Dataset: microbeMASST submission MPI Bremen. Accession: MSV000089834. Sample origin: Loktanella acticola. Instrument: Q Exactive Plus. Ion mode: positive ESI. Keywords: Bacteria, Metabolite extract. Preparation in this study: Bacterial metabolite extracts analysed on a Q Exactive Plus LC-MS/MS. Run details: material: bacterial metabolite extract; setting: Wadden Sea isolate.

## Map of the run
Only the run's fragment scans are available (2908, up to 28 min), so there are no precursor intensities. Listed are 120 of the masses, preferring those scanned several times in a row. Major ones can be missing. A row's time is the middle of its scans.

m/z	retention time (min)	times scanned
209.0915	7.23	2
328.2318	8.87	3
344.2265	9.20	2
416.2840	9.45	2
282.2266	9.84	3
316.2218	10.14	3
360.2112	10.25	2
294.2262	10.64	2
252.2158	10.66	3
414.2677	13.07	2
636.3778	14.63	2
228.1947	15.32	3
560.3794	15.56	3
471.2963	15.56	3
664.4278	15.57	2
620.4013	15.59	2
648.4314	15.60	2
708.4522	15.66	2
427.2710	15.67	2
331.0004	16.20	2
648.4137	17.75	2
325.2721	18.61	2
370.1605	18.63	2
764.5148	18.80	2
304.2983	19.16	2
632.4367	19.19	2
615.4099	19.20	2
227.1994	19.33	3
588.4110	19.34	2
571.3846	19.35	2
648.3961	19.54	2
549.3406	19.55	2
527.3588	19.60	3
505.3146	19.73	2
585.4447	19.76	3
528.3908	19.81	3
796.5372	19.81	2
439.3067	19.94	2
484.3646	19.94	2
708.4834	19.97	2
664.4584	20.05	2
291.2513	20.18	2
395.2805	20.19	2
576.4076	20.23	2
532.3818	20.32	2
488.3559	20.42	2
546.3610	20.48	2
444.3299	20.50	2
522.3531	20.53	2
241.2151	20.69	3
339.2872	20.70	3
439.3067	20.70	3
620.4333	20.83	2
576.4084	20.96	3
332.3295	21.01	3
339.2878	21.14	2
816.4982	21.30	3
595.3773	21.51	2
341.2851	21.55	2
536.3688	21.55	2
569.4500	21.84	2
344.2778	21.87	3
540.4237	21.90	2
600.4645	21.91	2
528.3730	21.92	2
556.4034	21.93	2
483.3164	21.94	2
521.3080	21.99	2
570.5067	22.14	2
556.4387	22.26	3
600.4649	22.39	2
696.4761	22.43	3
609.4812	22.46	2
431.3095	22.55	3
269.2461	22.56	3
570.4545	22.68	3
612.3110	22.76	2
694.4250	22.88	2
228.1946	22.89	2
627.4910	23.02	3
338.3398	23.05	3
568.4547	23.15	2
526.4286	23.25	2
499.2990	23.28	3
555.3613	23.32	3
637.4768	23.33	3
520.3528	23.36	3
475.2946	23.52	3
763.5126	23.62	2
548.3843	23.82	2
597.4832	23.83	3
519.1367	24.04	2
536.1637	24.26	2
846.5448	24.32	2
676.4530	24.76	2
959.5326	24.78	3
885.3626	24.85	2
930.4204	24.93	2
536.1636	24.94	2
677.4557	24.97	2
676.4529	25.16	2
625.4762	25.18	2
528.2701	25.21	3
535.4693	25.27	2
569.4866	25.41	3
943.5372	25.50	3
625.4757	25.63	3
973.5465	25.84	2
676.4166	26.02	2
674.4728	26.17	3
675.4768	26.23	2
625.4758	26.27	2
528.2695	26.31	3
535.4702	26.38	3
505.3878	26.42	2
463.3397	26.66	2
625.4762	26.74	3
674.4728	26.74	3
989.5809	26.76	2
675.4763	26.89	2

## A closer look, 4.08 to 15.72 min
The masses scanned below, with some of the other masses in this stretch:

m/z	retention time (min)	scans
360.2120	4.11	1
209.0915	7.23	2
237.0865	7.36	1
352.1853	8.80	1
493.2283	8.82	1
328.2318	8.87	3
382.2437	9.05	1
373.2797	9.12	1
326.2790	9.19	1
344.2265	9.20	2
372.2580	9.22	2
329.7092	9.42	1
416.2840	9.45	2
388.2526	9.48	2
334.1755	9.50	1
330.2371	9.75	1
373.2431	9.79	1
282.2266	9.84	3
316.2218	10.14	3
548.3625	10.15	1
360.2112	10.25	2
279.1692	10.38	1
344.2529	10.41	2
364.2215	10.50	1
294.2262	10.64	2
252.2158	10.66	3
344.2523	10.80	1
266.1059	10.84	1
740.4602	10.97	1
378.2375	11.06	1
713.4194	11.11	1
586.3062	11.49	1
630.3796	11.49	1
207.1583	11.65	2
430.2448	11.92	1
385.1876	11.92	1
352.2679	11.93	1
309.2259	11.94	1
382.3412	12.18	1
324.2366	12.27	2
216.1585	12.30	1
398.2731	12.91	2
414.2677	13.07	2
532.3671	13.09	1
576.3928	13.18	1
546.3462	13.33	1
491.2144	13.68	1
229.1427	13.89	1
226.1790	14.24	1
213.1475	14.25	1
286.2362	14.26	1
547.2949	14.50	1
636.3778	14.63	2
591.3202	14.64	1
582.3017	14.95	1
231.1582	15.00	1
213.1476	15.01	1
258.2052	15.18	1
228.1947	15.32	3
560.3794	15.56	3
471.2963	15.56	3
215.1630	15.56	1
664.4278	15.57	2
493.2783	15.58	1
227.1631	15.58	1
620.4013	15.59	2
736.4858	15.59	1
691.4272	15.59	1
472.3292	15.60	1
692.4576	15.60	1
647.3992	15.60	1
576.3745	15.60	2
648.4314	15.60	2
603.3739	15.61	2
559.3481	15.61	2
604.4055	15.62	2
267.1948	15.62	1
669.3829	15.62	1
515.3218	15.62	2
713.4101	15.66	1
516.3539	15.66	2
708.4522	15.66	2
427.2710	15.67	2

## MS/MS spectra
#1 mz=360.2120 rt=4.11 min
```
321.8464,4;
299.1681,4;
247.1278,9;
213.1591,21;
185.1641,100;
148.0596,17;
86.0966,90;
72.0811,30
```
Ion C16H30N3O6+, likely [M+H]+ of C16H29N3O6; structure open. Confidence 0.98. Class: Polypeptides.
Ranked candidates for C16H29N3O6 [M+H]+: Leu-Val-Glu, CC(C)CC(N)C(=O)NC(C(=O)NC(CCC(=O)O)C(=O)O)C(C)C (18%) | Ile-Val-Glu, CCC(C)C(N)C(=O)NC(C(=O)NC(CCC(=O)O)C(=O)O)C(C)C (9%) | Val-Leu-Glu, CC(C)CC(NC(=O)C(N)C(C)C)C(=O)NC(CCC(=O)O)C(=O)O (4%) | none of these (69%)
Fragment ions: 72.0811 C4H10N+ | 86.0966 C5H12N+ | 148.0596 C5H10NO4+ | 185.1641 C10H21N2O+ (C6H9NO5 lost) | 213.1591 C11H21N2O2+ (C5H9NO4 lost) | 247.1278 C10H19N2O5+ (C6H11NO lost)

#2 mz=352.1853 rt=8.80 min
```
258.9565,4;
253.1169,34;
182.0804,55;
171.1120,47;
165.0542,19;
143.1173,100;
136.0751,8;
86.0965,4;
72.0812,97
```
Tentatively Val-Ala-Tyr, CC(NC(=O)C(N)C(C)C)C(=O)NC(Cc1ccc(O)cc1)C(=O)O or a related isomer (C17H25N3O5, [M+H]+). Confidence 0.53. Class: Polypeptides.
Fragment ions: 72.0812 C4H10N+ | 86.0965 C5H12N+ | 136.0751 C8H10NO+ | 143.1173 C7H15N2O+ | 165.0542 C9H9O3+ (C8H17N3O2 lost) | 171.1120 C8H15N2O2+ (C9H11NO3 lost) | 182.0804 C9H12NO3+ (C8H14N2O2 lost) | 253.1169 C12H17N2O4+ (C5H9NO lost)

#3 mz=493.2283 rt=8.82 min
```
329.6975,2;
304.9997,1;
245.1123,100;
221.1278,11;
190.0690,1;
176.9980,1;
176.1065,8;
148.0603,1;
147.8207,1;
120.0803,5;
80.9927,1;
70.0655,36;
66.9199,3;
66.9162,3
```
Small ions: 120.0803 C8H10N+, 70.0655 C4H8N+. Often a marker: 70.0655 (proline immonium); isomers are possible. Formula candidates: C26H34N2NaO6+ 0.11. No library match.

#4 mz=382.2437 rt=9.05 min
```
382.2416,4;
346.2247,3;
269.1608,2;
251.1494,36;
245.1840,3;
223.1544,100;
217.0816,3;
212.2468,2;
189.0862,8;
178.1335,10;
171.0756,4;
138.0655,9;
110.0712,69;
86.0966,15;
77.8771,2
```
Ion C18H32N5O4+, likely [M+H]+ of C18H31N5O4; structure open. Confidence 0.98. Class: Polypeptides.
Ranked candidates for C18H31N5O4 [M+H]+: CC(C)CC(NC(=O)C(CC(C)C)NC(=O)C(N)Cc1cnc[nH]1)C(=O)O (16%) | CCC(C)C(NC(=O)C(CC(C)C)NC(=O)C(N)Cc1cnc[nH]1)C(=O)O (8%) | CCC(C)C(NC(=O)C(NC(=O)C(N)Cc1cnc[nH]1)C(C)CC)C(=O)O (8%) | CCC(C)C(NC(=O)C(N)Cc1cnc[nH]1)C(=O)NC(CC(C)C)C(=O)O (6%) | none of these (62%)
Fragment ions: 86.0966 C5H12N+ | 110.0712 C5H8N3+ | 138.0655 C6H8N3O+ | 178.1335 C10H16N3+ | 189.0862 C7H13N2O4+ (C11H19N3 lost) | 223.1544 C11H19N4O+ (C7H13NO3 lost) | 251.1494 C12H19N4O2+ (C6H13NO2 lost) | 382.2416 precursor

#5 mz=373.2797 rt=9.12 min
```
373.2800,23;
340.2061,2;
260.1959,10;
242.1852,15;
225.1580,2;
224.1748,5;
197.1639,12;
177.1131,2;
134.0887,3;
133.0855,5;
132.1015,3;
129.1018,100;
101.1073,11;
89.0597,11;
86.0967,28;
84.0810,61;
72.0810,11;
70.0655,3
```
Tentatively Leu-Lys-Leu, CC(C)CC(N)C(=O)NC(CCCCN)C(=O)NC(CC(C)C)C(=O)O or a related isomer (C18H36N4O4, [M+H]+). Confidence 0.52. Class: Polypeptides.
Fragment ions: 72.0810 C4H10N+ | 84.0810 C5H10N+ | 86.0967 C5H12N+ | 101.1073 C5H13N2+ | 129.1018 C6H13N2O+ | 197.1639 C11H21N2O+ (C7H16N2O3 lost) | 224.1748 C12H22N3O+ (C6H15NO3 lost) | 242.1852 C12H24N3O2+ (C6H13NO2 lost) | 260.1959 C12H26N3O3+ (C6H11NO lost) | 373.2800 precursor

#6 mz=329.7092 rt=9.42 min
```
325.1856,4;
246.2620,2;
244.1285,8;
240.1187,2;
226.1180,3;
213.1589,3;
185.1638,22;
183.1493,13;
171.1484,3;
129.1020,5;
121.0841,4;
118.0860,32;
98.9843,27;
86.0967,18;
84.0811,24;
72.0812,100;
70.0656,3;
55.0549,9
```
Small ions: 129.1020 C6H13N2O+, 118.0860 C5H12NO2+, 86.0967 C5H12N+, 84.0811 C5H10N+, 72.0812 C4H10N+. Often a marker: 86.0967 (leucine or isoleucine immonium), 84.0811 (lysine or pipecolate immonium); isomers are possible. Formula: undetermined. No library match.

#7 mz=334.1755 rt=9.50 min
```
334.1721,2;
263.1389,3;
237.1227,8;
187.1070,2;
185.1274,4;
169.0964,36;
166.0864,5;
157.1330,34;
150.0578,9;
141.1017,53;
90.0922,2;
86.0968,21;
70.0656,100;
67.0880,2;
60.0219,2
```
Tentative composition C17H24N3O4+. Confidence 0.64.
Fragment ions: 70.0656 C4H8N+ | 86.0968 C5H12N+ | 141.1017 C7H13N2O+ (C10H11NO3 lost) | 157.1330 C8H17N2O+ (C9H7NO3 lost) | 166.0864 C9H12NO2+ (C8H12N2O2 lost) | 169.0964 C8H13N2O2+ (C9H11NO2 lost) | 185.1274 C9H17N2O2+ (C8H7NO2 lost) | 237.1227 C12H17N2O3+ (C5H7NO lost) | 334.1721 precursor

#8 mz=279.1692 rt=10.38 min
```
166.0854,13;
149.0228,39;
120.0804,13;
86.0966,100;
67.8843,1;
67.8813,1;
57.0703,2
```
Ion C15H23N2O3+, likely [M+H]+ of C15H22N2O3; structure open. Confidence 1.00. Class: Carboxylic acids and derivatives.
Ranked candidates for C15H22N2O3 [M+H]+: H-Ile-Phe, CCC(C)C(N)C(=O)NC(Cc1ccccc1)C(=O)O (17%) | H-Leu-Phe-OH, CC(C)CC(N)C(=O)NC(Cc1ccccc1)C(=O)O (6%) | none of these (77%)
Fragment ions: 86.0966 C5H12N+ (C10H11NO3 lost) | 120.0804 C8H10N+ (C7H13NO3 lost) | 149.0228 C8H5O3+ (C7H18N2 lost) | 166.0854 C9H12NO2+ (C6H11NO lost)

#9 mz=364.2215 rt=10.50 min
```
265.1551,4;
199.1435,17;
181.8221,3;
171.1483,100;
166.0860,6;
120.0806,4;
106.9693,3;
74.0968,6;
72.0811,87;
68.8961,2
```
[M+H]+ of C19H29N3O4; probably Val-Val-Phe, CC(C)C(N)C(=O)NC(C(=O)NC(Cc1ccccc1)C(=O)O)C(C)C or a near isomer. Confidence 0.75. Class: Polypeptides.
Fragment ions: 72.0811 C4H10N+ | 74.0968 C4H12N+ | 120.0806 C8H10N+ | 166.0860 C9H12NO2+ (C10H18N2O2 lost) | 171.1483 C9H19N2O+ (C10H11NO3 lost) | 199.1435 C10H19N2O2+ (C9H11NO2 lost) | 265.1551 C14H21N2O3+ (C5H9NO lost)

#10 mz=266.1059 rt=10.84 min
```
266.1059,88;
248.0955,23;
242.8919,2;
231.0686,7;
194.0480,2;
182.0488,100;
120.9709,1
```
[M+H]+ of C11H15N5OS, probably CSc1nc(NCC=C(C)CO)c2[nH]cnc2n1. Confidence 0.80. Class: Imidazopyrimidines.
Ranked candidates for C11H15N5OS [M+H]+: CSc1nc(NCC=C(C)CO)c2[nH]cnc2n1 (80%) | none of these (20%)
Fragment ions: 182.0488 C6H8N5S+ (*Nc1nc(SC)nc2nc[nH]c12) | 231.0686 C11H11N4S+ (H2O + NH3 lost) | 248.0955 C11H14N5S+ (H2O lost) | 266.1059 precursor

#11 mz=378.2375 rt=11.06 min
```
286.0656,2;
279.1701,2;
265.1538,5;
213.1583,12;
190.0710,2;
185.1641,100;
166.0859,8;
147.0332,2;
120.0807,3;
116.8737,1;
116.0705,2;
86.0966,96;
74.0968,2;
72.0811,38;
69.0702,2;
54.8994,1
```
Ion C20H32N3O4+, likely [M+H]+ of C20H31N3O4; structure open. Confidence 0.99. Class: Polypeptides.
Ranked candidates for C20H31N3O4 [M+H]+: Ile-Val-Phe, CCC(C)C(N)C(=O)NC(C(=O)NC(Cc1ccccc1)C(=O)O)C(C)C (44%) | Leu-Val-Phe, CC(C)CC(N)C(=O)NC(C(=O)NC(Cc1ccccc1)C(=O)O)C(C)C (4%) | Val-Ile-Phe, CCC(C)C(NC(=O)C(N)C(C)C)C(=O)NC(Cc1ccccc1)C(=O)O (3%) | none of these (49%)
Fragment ions: 72.0811 C4H10N+ | 86.0966 C5H12N+ | 166.0859 C9H12NO2+ | 185.1641 C10H21N2O+ (C10H11NO3 lost) | 265.1538 C14H21N2O3+ (C6H11NO lost)

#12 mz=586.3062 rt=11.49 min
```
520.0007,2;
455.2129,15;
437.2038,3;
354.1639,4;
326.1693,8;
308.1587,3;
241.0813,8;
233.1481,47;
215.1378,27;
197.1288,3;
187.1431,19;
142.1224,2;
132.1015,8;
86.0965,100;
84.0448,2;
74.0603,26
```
Small ions: 132.1015 C6H14NO2+, 86.0965 C5H12N+, 74.0603 C3H8NO+. Often a marker: 86.0965 (leucine or isoleucine immonium); isomers are possible. Formula: undetermined. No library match.

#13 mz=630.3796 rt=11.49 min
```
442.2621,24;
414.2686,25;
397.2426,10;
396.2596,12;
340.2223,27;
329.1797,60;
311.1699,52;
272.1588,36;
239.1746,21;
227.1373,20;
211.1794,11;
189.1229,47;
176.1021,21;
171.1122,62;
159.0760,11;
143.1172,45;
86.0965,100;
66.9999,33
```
Tentative composition C28H52N7O9+. Confidence 0.59.
Fragment ions: 86.0965 C5H12N+ | 143.1172 C7H15N2O+ | 159.0760 C6H11N2O3+ | 171.1122 C8H15N2O2+ | 176.1021 C6H14N3O3+ | 189.1229 C8H17N2O3+ | 211.1794 C12H23N2O+ | 227.1373 C9H17N5O2+• | 239.1746 C13H23N2O2+ | 272.1588 C10H20N6O3+• | 329.1797 C13H29O9+ | 340.2223 C17H30N3O4+ | 414.2686 C18H40NO9+ | 442.2621 C15H36N7O8+ (C13H16O lost)

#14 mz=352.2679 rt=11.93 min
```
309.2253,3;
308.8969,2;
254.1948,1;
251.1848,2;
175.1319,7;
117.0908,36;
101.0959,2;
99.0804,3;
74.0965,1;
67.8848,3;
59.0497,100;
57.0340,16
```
Ion C17H38NO6+, likely [M+NH4]+ of C17H34O6; structure open. Confidence 0.81.
Fragment ions: 57.0340 C3H5O+ | 59.0497 C3H7O+ | 117.0908 C6H13O2+ | 175.1319 C9H19O3+ (C8H19NO3 lost)

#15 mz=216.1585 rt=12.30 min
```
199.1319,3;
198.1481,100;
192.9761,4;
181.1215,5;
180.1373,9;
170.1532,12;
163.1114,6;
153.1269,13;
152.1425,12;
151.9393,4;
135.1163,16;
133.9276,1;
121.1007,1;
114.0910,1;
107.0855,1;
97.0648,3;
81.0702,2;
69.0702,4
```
Ion C11H22NO3+, likely [M+H]+ of C11H21NO3; structure open. Confidence 0.98.
Ranked candidates for C11H21NO3 [M+H]+: 11-amino-11-oxoundecanoic acid, NC(=O)CCCCCCCCCC(=O)O (in silico) (19%) | 11-amino-2-oxoundecanoic acid, NCCCCCCCCCC(=O)C(=O)O (3%) | none of these (78%)
Fragment ions: 135.1163 C10H15+ | 152.1425 C10H18N+ (CH2O2 + H2O lost) | 153.1269 C10H17O+ (CH5NO2 lost) | 163.1114 C11H15O+ (2 H2O + NH3 lost) | 170.1532 C10H20NO+ (CH2O2 lost) | 180.1373 C11H18NO+ (2 H2O lost) | 181.1215 C11H17O2+ (H2O + NH3 lost) | 198.1481 C11H20NO2+ (H2O lost)

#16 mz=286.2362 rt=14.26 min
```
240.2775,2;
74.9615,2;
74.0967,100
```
Composition C16H32NO3+; not identified further. Confidence 0.96.
Fragment ions: 74.0967 C4H12N+

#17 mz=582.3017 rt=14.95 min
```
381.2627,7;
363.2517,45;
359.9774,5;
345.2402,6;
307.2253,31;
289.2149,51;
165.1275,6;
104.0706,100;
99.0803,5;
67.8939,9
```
Small ions: 165.1275 C11H17O+, 104.0706 C4H10NO2+, 99.0803 C6H11O+. Formula candidates: C31H45NNaO8+ 0.17. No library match.

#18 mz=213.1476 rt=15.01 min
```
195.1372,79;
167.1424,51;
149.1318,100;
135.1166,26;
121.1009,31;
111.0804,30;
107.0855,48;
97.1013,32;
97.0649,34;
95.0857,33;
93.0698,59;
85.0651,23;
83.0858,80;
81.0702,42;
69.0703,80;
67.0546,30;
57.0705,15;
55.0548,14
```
Neutral formula C12H22O4 ([M+H-H2O]+); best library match Dodecanedioic acid, SMILES O=C(O)CCCCCCCCCCC(=O)O. Chain isomers are possible.
Fragment ions: 55.0548 C4H7+ (C8H14O3 lost) | 57.0705 C4H9+ (C8H12O3 lost) | 67.0546 C5H7+ (C7H14O3 lost) | 69.0703 C5H9+ (C7H12O3 lost) | 81.0702 C6H9+ (C6H12O3 lost) | 83.0858 C6H11+ (C6H10O3 lost) | 85.0651 C5H9O+ (C7H12O2 lost) | 93.0698 C7H9+ (C5H12O3 lost) | 95.0857 C7H11+ (C5H10O3 lost) | 97.0649 C6H9O+ (C6H12O2 lost) | 97.1013 C7H13+ (C5H8O3 lost) | 107.0855 C8H11+ (C4H10O3 lost) | 111.0804 C7H11O+ (C5H10O2 lost) | 121.1009 C9H13+ (C3H8O3 lost) | 135.1166 C10H15+ (C2H6O3 lost) | 149.1318 C11H17+ (CH2O2 + H2O lost) | 167.1424 C11H19O+ (CH2O2 lost) | 195.1372 C12H19O2+ (H2O lost)

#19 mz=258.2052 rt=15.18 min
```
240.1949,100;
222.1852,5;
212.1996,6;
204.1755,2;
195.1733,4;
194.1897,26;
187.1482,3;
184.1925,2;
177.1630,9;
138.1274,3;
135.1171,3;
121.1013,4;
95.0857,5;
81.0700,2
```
Ion C14H28NO3+, likely [M+H]+ of C14H27NO3; structure open. Confidence 0.98. Class: Fatty Acyls.
Ranked candidates for C14H27NO3 [M+H]+: 14-amino-14-oxotetradecanoic acid, NC(=O)CCCCCCCCCCCCC(=O)O (in silico) (12%) | 14-amino-7-oxotetradecanoic acid, NCCCCCCCC(=O)CCCCCC(=O)O (6%) | none of these (82%)
Fragment ions: 95.0857 C7H11+ (C7H17NO3 lost) | 177.1630 C13H21+ | 194.1897 C13H24N+ (CH2O2 + H2O lost) | 212.1996 C13H26NO+ (CH2O2 lost) | 222.1852 C14H24NO+ (2 H2O lost) | 240.1949 C14H26NO2+ (H2O lost)

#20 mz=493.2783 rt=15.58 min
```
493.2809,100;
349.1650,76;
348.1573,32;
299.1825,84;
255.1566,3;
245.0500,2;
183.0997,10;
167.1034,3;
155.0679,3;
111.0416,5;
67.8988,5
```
Ion C22H46NaO8S+, likely [M+Na]+ of C22H46O8S; structure open. Confidence 0.78.
Ranked candidates for C22H46O8S [M+Na]+: CCCCOCCOCCOCCOCCOCCS(=O)CCOCCOCCCC (in silico) (19%) | none of these (81%)
Fragment ions: 111.0416 C4H8NaO2+ | 183.0997 C8H16NaO3+ | 299.1825 C14H28NaO5+ (C8H18O3S lost) | 349.1650 C14H30NaO6S+ (C8H16O2 lost) | 493.2809 precursor

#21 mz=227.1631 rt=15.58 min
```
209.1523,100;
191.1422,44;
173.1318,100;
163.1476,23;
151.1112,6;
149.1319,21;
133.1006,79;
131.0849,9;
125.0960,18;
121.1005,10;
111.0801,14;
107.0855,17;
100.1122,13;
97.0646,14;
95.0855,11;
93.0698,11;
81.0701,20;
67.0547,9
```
Ion C13H23O3+, likely [M+H]+ of C13H22O3; structure open. Confidence 0.87.
Ranked candidates for C13H22O3 [M+H]+: tridecane-2,7,12-trione, CC(=O)CCCCC(=O)CCCCC(C)=O (21%) | none of these (79%)
Fragment ions: 67.0547 C5H7+ (C8H16O3 lost) | 81.0701 C6H9+ (C7H14O3 lost) | 93.0698 C7H9+ (C6H14O3 lost) | 95.0855 C7H11+ (C6H12O3 lost) | 97.0646 C6H9O+ (C7H14O2 lost) | 107.0855 C8H11+ (C5H12O3 lost) | 111.0801 C7H11O+ (C6H12O2 lost) | 121.1005 C9H13+ (C4H10O3 lost) | 125.0960 C8H13O+ (C5H10O2 lost) | 131.0849 C10H11+ | 133.1006 C10H13+ | 149.1319 C11H17+ (C2H6O3 lost) | 151.1112 C10H15O+ (C3H8O2 lost) | 163.1476 C12H19+ (CH2O2 + H2O lost) | 173.1318 C13H17+ (3 H2O lost) | 191.1422 C13H19O+ (2 H2O lost)

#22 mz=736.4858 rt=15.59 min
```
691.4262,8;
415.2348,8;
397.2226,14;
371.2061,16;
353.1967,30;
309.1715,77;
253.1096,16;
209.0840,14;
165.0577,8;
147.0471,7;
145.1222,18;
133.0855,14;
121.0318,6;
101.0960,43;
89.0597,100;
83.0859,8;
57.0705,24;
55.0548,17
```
Small ions: 145.1222 C8H17O2+, 133.0855 C6H13O3+, 101.0960 C6H13O+, 89.0597 C4H9O2+, 83.0859 C6H11+, 55.0548 C4H7+. Often a marker: 89.0597 (polyethylene glycol unit); isomers are possible. Formula: undetermined. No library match.

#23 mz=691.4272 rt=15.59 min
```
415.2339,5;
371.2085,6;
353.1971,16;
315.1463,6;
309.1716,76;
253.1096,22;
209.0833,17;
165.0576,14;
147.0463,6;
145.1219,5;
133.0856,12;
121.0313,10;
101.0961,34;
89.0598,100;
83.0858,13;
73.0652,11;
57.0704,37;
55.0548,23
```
Tentative composition C32H67O13S+. This ion alone may not settle the call. Confidence 0.79.
Fragment ions: 55.0548 C4H7+ | 57.0704 C4H9+ | 73.0652 C4H9O+ | 83.0858 C6H11+ | 89.0598 C4H9O2+ | 101.0961 C6H13O+ | 121.0313 C4H9O2S+ | 133.0856 C6H13O3+ | 145.1219 C8H17O2+ | 147.0463 C6H11O2S+ | 165.0576 C6H13O3S+ | 209.0833 C8H17O4S+ | 253.1096 C10H21O5S+ | 309.1716 C14H29O5S+ | 315.1463 C12H27O7S+ | 371.2085 C16H35O7S+ | 415.2339 C18H39O8S+

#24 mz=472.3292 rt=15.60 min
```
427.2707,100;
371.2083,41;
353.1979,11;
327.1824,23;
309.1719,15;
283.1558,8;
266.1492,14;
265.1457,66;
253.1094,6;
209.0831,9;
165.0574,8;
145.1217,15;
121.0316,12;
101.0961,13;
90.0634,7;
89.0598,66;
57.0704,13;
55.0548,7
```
Small ions: 145.1217 C8H17O2+, 101.0961 C6H13O+, 89.0598 C4H9O2+, 57.0704 C4H9+, 55.0548 C4H7+. Often a marker: 89.0598 (polyethylene glycol unit); isomers are possible. Formula: undetermined. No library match.

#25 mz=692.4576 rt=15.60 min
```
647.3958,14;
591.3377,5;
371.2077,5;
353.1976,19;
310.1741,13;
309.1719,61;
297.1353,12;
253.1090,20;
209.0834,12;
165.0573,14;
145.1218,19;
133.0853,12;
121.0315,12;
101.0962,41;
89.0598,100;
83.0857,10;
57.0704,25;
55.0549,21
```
Tentative composition C35H66NO12+. The call may need more than this one scan. Confidence 0.63.
Fragment ions: 55.0549 C4H7+ | 57.0704 C4H9+ | 83.0857 C6H11+ | 89.0598 C4H9O2+ | 101.0962 C6H13O+ | 133.0853 C6H13O3+ | 145.1218 C8H17O2+ | 165.0573 C12H7N+• | 209.0834 C14H11NO+• | 253.1090 C16H15NO2+• | 297.1353 C18H19NO3+• | 309.1719 C20H23NO2+• | 353.1976 C22H27NO3+• | 591.3377 C29H51O12+ (C6H15N lost)

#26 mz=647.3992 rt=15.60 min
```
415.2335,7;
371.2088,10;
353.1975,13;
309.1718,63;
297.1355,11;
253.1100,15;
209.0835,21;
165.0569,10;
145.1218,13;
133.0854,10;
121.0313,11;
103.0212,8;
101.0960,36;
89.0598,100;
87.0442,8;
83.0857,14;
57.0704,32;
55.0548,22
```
Small ions: 145.1218 C8H17O2+, 133.0854 C6H13O3+, 101.0960 C6H13O+, 89.0598 C4H9O2+, 87.0442 C4H7O2+, 83.0857 C6H11+. Often a marker: 89.0598 (polyethylene glycol unit); isomers are possible. Formula: undetermined. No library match.

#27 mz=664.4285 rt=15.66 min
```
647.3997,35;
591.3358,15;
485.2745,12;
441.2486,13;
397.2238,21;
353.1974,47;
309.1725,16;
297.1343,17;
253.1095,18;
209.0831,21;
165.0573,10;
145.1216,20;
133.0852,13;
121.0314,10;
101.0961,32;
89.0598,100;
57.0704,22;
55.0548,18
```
Tentative composition C30H66NO12S+. Confidence 0.52.
Fragment ions: 55.0548 C4H7+ | 57.0704 C4H9+ | 89.0598 C4H9O2+ | 101.0961 C6H13O+ | 121.0314 C4H9O2S+ | 133.0852 C6H13O3+ | 145.1216 C8H17O2+ | 165.0573 C6H13O3S+ | 253.1095 C10H21O5S+ | 309.1725 C14H29O5S+ | 353.1974 C16H33O6S+

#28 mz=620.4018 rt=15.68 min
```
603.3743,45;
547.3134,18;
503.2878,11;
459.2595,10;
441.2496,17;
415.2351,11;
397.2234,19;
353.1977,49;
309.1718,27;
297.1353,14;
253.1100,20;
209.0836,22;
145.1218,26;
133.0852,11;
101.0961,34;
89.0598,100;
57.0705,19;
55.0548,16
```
Tentative composition C28H62NO11S+. A better scan would help confirm this. Confidence 0.73.
Fragment ions: 55.0548 C4H7+ | 57.0705 C4H9+ | 89.0598 C4H9O2+ | 101.0961 C6H13O+ | 133.0852 C6H13O3+ | 145.1218 C8H17O2+ | 209.0836 C8H17O4S+ | 253.1100 C10H21O5S+ | 415.2351 C18H39O8S+ | 503.2878 C22H47O10S+ (C6H15NO lost) | 547.3134 C24H51O11S+ (C4H11N lost) | 603.3743 C28H59O11S+ (NH3 lost)

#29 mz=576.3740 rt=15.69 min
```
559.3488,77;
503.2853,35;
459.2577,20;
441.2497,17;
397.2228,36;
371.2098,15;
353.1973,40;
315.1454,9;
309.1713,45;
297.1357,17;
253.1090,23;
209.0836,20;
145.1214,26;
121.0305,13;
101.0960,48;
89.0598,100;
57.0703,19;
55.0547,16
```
Ion C26H58NO10S+, likely [M+NH4]+ of C26H54O10S; structure open. Confidence 0.81.
Fragment ions: 55.0547 C4H7+ | 57.0703 C4H9+ | 89.0598 C4H9O2+ | 101.0960 C6H13O+ | 145.1214 C8H17O2+ | 209.0836 C8H17O4S+ | 297.1357 C12H25O6S+ | 371.2098 C16H35O7S+ | 559.3488 C26H55O10S+ (NH3 lost)

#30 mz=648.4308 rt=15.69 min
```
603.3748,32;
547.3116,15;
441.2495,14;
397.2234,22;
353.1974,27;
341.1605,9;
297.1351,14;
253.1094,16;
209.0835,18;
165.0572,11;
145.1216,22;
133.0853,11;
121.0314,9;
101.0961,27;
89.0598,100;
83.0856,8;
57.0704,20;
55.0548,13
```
Tentative composition C33H62NO11+. The call may need more than this one scan. Confidence 0.66.
Fragment ions: 55.0548 C4H7+ | 57.0704 C4H9+ | 83.0856 C6H11+ | 89.0598 C4H9O2+ | 101.0961 C6H13O+ | 133.0853 C6H13O3+ | 145.1216 C8H17O2+ | 165.0572 C12H7N+• | 209.0835 C14H11NO+• | 253.1094 C16H15NO2+• | 297.1351 C18H19NO3+• | 353.1974 C22H27NO3+• | 547.3116 C27H47O11+ (C6H15N lost) | 603.3748 C31H55O11+ (C2H7N lost)

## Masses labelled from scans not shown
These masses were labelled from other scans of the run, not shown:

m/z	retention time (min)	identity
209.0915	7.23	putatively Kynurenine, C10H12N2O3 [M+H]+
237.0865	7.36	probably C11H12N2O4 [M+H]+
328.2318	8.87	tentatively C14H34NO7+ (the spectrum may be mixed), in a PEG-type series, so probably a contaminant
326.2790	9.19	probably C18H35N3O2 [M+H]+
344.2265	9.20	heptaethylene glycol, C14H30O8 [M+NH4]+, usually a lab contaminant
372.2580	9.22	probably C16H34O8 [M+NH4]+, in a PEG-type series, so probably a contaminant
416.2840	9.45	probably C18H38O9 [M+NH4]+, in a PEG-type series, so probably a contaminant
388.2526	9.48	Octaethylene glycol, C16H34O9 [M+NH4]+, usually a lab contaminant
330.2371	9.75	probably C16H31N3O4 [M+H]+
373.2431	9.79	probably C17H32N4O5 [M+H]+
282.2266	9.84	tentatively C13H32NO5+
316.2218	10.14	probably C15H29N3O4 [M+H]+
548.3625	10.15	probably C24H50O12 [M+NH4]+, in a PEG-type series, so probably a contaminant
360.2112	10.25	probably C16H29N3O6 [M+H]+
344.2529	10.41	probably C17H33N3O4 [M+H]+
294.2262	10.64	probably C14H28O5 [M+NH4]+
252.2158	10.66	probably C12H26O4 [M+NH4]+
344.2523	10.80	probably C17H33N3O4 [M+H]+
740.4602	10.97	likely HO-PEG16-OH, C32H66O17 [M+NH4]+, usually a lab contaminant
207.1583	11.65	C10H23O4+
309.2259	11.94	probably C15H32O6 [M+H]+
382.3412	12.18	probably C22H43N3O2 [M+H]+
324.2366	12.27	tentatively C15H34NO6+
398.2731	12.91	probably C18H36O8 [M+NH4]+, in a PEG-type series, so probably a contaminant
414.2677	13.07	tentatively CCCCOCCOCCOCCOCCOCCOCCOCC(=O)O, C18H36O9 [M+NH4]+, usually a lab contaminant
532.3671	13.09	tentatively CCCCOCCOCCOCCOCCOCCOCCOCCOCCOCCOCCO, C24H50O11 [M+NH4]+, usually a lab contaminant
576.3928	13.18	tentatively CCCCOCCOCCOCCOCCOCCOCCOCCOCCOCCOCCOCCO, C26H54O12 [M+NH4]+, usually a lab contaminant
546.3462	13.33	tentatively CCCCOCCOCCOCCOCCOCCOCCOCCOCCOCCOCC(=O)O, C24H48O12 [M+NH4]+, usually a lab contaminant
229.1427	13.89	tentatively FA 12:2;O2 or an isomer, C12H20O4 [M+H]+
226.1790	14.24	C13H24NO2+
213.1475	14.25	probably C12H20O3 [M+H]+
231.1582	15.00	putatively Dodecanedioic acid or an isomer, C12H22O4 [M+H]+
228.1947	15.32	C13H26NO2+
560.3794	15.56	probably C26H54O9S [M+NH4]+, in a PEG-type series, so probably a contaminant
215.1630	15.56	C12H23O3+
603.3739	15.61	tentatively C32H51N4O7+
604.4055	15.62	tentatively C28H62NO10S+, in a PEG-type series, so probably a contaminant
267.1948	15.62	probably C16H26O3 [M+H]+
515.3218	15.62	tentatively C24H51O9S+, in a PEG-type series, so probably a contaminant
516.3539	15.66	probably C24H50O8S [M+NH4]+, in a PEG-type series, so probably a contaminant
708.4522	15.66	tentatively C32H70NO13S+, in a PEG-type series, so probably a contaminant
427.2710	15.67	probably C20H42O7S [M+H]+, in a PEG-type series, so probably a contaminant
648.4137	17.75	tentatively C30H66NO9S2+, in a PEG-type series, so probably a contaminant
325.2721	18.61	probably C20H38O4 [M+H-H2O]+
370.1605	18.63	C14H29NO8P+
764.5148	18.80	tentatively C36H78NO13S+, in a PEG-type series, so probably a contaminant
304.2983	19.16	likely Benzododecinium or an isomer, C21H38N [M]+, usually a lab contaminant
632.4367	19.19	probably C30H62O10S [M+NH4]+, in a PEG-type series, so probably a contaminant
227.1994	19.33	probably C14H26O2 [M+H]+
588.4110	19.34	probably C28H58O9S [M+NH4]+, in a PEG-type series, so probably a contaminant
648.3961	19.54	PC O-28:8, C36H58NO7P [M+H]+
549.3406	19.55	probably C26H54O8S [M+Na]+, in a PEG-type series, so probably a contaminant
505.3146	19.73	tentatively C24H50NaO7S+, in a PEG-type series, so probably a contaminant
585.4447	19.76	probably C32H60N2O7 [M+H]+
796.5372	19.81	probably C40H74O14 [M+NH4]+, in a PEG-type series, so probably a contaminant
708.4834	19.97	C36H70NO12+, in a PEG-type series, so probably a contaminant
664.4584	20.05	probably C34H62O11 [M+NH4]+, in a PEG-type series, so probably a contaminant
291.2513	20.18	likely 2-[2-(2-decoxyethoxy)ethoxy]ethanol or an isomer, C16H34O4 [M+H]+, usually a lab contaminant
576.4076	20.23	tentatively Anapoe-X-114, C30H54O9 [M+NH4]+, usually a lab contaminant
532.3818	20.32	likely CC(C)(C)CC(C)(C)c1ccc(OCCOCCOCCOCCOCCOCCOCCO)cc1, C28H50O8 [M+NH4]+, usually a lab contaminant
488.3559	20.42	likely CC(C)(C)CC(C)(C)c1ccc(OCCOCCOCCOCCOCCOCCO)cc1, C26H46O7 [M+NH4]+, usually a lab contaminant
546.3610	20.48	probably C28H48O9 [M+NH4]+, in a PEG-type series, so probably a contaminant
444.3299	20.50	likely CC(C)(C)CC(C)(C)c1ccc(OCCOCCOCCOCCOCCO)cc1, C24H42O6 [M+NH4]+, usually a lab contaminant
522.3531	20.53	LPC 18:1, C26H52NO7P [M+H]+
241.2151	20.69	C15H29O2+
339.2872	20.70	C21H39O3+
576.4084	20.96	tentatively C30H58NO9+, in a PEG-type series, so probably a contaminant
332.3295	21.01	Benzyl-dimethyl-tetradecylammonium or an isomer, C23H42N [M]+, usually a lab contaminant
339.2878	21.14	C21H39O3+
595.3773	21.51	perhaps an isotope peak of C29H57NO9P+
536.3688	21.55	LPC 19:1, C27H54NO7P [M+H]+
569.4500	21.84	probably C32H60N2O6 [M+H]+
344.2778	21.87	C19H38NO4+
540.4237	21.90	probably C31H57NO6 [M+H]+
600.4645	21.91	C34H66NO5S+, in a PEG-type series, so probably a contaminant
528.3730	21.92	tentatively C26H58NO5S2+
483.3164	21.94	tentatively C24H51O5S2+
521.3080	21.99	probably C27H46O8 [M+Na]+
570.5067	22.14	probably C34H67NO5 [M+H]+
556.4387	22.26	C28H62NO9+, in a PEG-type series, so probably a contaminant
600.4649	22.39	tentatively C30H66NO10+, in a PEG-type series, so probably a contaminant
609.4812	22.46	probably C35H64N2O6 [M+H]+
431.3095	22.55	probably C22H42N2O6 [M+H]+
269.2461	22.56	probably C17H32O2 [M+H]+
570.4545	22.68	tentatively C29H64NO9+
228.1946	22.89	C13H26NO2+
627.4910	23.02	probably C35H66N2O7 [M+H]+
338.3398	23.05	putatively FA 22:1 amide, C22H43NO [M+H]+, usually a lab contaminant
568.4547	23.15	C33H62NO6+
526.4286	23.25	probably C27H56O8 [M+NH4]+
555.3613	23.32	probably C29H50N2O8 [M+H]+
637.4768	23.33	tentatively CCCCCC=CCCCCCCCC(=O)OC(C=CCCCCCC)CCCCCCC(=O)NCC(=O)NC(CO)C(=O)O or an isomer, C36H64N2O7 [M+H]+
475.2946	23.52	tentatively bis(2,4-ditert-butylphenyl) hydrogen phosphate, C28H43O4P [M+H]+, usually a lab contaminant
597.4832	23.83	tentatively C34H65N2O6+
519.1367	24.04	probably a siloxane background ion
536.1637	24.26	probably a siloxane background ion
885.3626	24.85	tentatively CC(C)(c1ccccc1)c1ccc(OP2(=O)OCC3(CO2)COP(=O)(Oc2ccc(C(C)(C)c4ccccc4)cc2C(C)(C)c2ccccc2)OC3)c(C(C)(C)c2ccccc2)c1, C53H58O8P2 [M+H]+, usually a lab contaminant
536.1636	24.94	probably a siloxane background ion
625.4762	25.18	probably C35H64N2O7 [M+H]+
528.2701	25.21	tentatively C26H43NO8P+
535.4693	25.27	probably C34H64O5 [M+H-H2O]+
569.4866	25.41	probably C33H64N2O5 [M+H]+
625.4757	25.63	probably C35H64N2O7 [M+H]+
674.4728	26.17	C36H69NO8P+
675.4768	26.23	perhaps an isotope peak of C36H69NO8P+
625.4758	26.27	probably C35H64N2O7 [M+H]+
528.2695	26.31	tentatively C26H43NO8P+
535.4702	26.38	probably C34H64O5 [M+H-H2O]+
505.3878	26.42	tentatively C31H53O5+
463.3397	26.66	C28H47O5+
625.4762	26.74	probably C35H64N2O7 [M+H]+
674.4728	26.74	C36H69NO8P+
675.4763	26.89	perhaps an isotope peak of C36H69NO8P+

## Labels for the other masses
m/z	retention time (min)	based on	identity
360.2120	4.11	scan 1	probably C16H29N3O6 [M+H]+
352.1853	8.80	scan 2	tentatively Val-Ala-Tyr or an isomer, C17H25N3O5 [M+H]+
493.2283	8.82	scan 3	unknown
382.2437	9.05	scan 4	probably C18H31N5O4 [M+H]+
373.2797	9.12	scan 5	tentatively Leu-Lys-Leu or an isomer, C18H36N4O4 [M+H]+
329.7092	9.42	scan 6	unknown
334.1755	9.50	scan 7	tentatively C17H24N3O4+
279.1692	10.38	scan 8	probably C15H22N2O3 [M+H]+
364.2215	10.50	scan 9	likely Val-Val-Phe or an isomer, C19H29N3O4 [M+H]+
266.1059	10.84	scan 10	likely CSc1nc(NCC=C(C)CO)c2[nH]cnc2n1, C11H15N5OS [M+H]+
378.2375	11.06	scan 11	probably C20H31N3O4 [M+H]+
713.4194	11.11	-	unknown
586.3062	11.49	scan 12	unknown
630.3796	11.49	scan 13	tentatively C28H52N7O9+
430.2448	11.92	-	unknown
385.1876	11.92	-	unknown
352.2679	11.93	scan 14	probably C17H34O6 [M+NH4]+
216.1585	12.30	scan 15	probably C11H21NO3 [M+H]+
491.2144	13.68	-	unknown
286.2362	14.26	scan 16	C16H32NO3+
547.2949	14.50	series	probably an ethoxylated polymer, in a series with steps of C2H4O
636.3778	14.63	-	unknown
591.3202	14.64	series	probably an ethoxylated polymer, in a series with steps of C2H4O
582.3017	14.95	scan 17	unknown
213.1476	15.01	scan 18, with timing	probably [M+H-H2O]+ of the molecule that gives 231.1582 (putatively Dodecanedioic acid or an isomer)
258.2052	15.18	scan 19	probably C14H27NO3 [M+H]+
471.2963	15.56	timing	probably [M+H]+ of the molecule that gives 493.2783 (C22H46O8S), in a PEG-type series, so probably a contaminant
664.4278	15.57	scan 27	tentatively C30H66NO12S+, in a PEG-type series, so probably a contaminant
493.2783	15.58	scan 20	probably C22H46O8S [M+Na]+, in a PEG-type series, so probably a contaminant
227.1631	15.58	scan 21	probably C13H22O3 [M+H]+
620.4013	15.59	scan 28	tentatively C28H62NO11S+, in a PEG-type series, so probably a contaminant
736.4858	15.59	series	probably an ethoxylated polymer, in a series with steps of C2H4O
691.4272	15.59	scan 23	tentatively C32H67O13S+, in a PEG-type series, so probably a contaminant
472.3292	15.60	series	probably an ethoxylated polymer, in a series with steps of C2H4O
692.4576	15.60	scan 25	tentatively C35H66NO12+, in a PEG-type series, so probably a contaminant
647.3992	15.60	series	probably an ethoxylated polymer, in a series with steps of C2H4O
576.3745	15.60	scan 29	probably C26H54O10S [M+NH4]+, in a PEG-type series, so probably a contaminant
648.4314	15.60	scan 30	tentatively C33H62NO11+, in a PEG-type series, so probably a contaminant
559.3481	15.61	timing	probably [M+H]+ of the molecule that gives 576.3745 (C26H54O10S), in a PEG-type series, so probably a contaminant
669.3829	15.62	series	probably an ethoxylated polymer, in a series with steps of C2H4O
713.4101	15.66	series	probably an ethoxylated polymer, in a series with steps of C2H4O
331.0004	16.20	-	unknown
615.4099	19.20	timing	probably [M+H]+ of the molecule that gives 632.4367 (C30H62O10S), in a PEG-type series, so probably a contaminant
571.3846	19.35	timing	probably [M+H]+ of the molecule that gives 588.4110 (C28H58O9S), in a PEG-type series, so probably a contaminant
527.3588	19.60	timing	probably [M+H]+ of the molecule that gives 549.3406 (C26H54O8S), in a PEG-type series, so probably a contaminant
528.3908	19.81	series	probably an ethoxylated polymer, in a series with steps of C2H4O
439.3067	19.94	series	probably an ethoxylated polymer, in a series with steps of C2H4O
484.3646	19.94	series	probably an ethoxylated polymer, in a series with steps of C2H4O
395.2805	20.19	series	probably an ethoxylated polymer, in a series with steps of C2H4O
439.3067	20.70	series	probably an ethoxylated polymer, in a series with steps of C2H4O
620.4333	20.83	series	probably an ethoxylated polymer, in a series with steps of C2H4O
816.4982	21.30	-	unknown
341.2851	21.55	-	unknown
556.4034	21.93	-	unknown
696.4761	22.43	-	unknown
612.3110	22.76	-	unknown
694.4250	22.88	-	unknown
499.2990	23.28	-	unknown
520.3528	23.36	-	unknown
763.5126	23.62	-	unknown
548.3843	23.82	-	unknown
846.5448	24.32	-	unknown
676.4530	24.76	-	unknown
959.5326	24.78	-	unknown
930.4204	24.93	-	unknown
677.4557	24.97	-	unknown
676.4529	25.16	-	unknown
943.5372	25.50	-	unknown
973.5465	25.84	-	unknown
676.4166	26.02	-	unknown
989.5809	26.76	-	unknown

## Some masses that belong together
- At 15.00 min, 2 masses probably come from one molecule, putatively Dodecanedioic acid or an isomer (C12H22O4): 231.1582 [M+H]+ and 213.1476 [M+H-H2O]+.
- At 15.58 min, 2 masses probably come from one molecule, C22H46O8S, in a PEG-type series, so probably a contaminant: 493.2783 [M+Na]+ and 471.2963 [M+H]+.
- At 15.60 min, 2 masses probably come from one molecule, C26H54O10S, in a PEG-type series, so probably a contaminant: 576.3745 [M+NH4]+ and 559.3481 [M+H]+.
- At 19.19 min, 2 masses probably come from one molecule, C30H62O10S, in a PEG-type series, so probably a contaminant: 632.4367 [M+NH4]+ and 615.4099 [M+H]+.
- At 19.34 min, 2 masses probably come from one molecule, C28H58O9S, in a PEG-type series, so probably a contaminant: 588.4110 [M+NH4]+ and 571.3846 [M+H]+.
- At 19.55 min, 2 masses probably come from one molecule, C26H54O8S, in a PEG-type series, so probably a contaminant: 549.3406 [M+Na]+ and 527.3588 [M+H]+.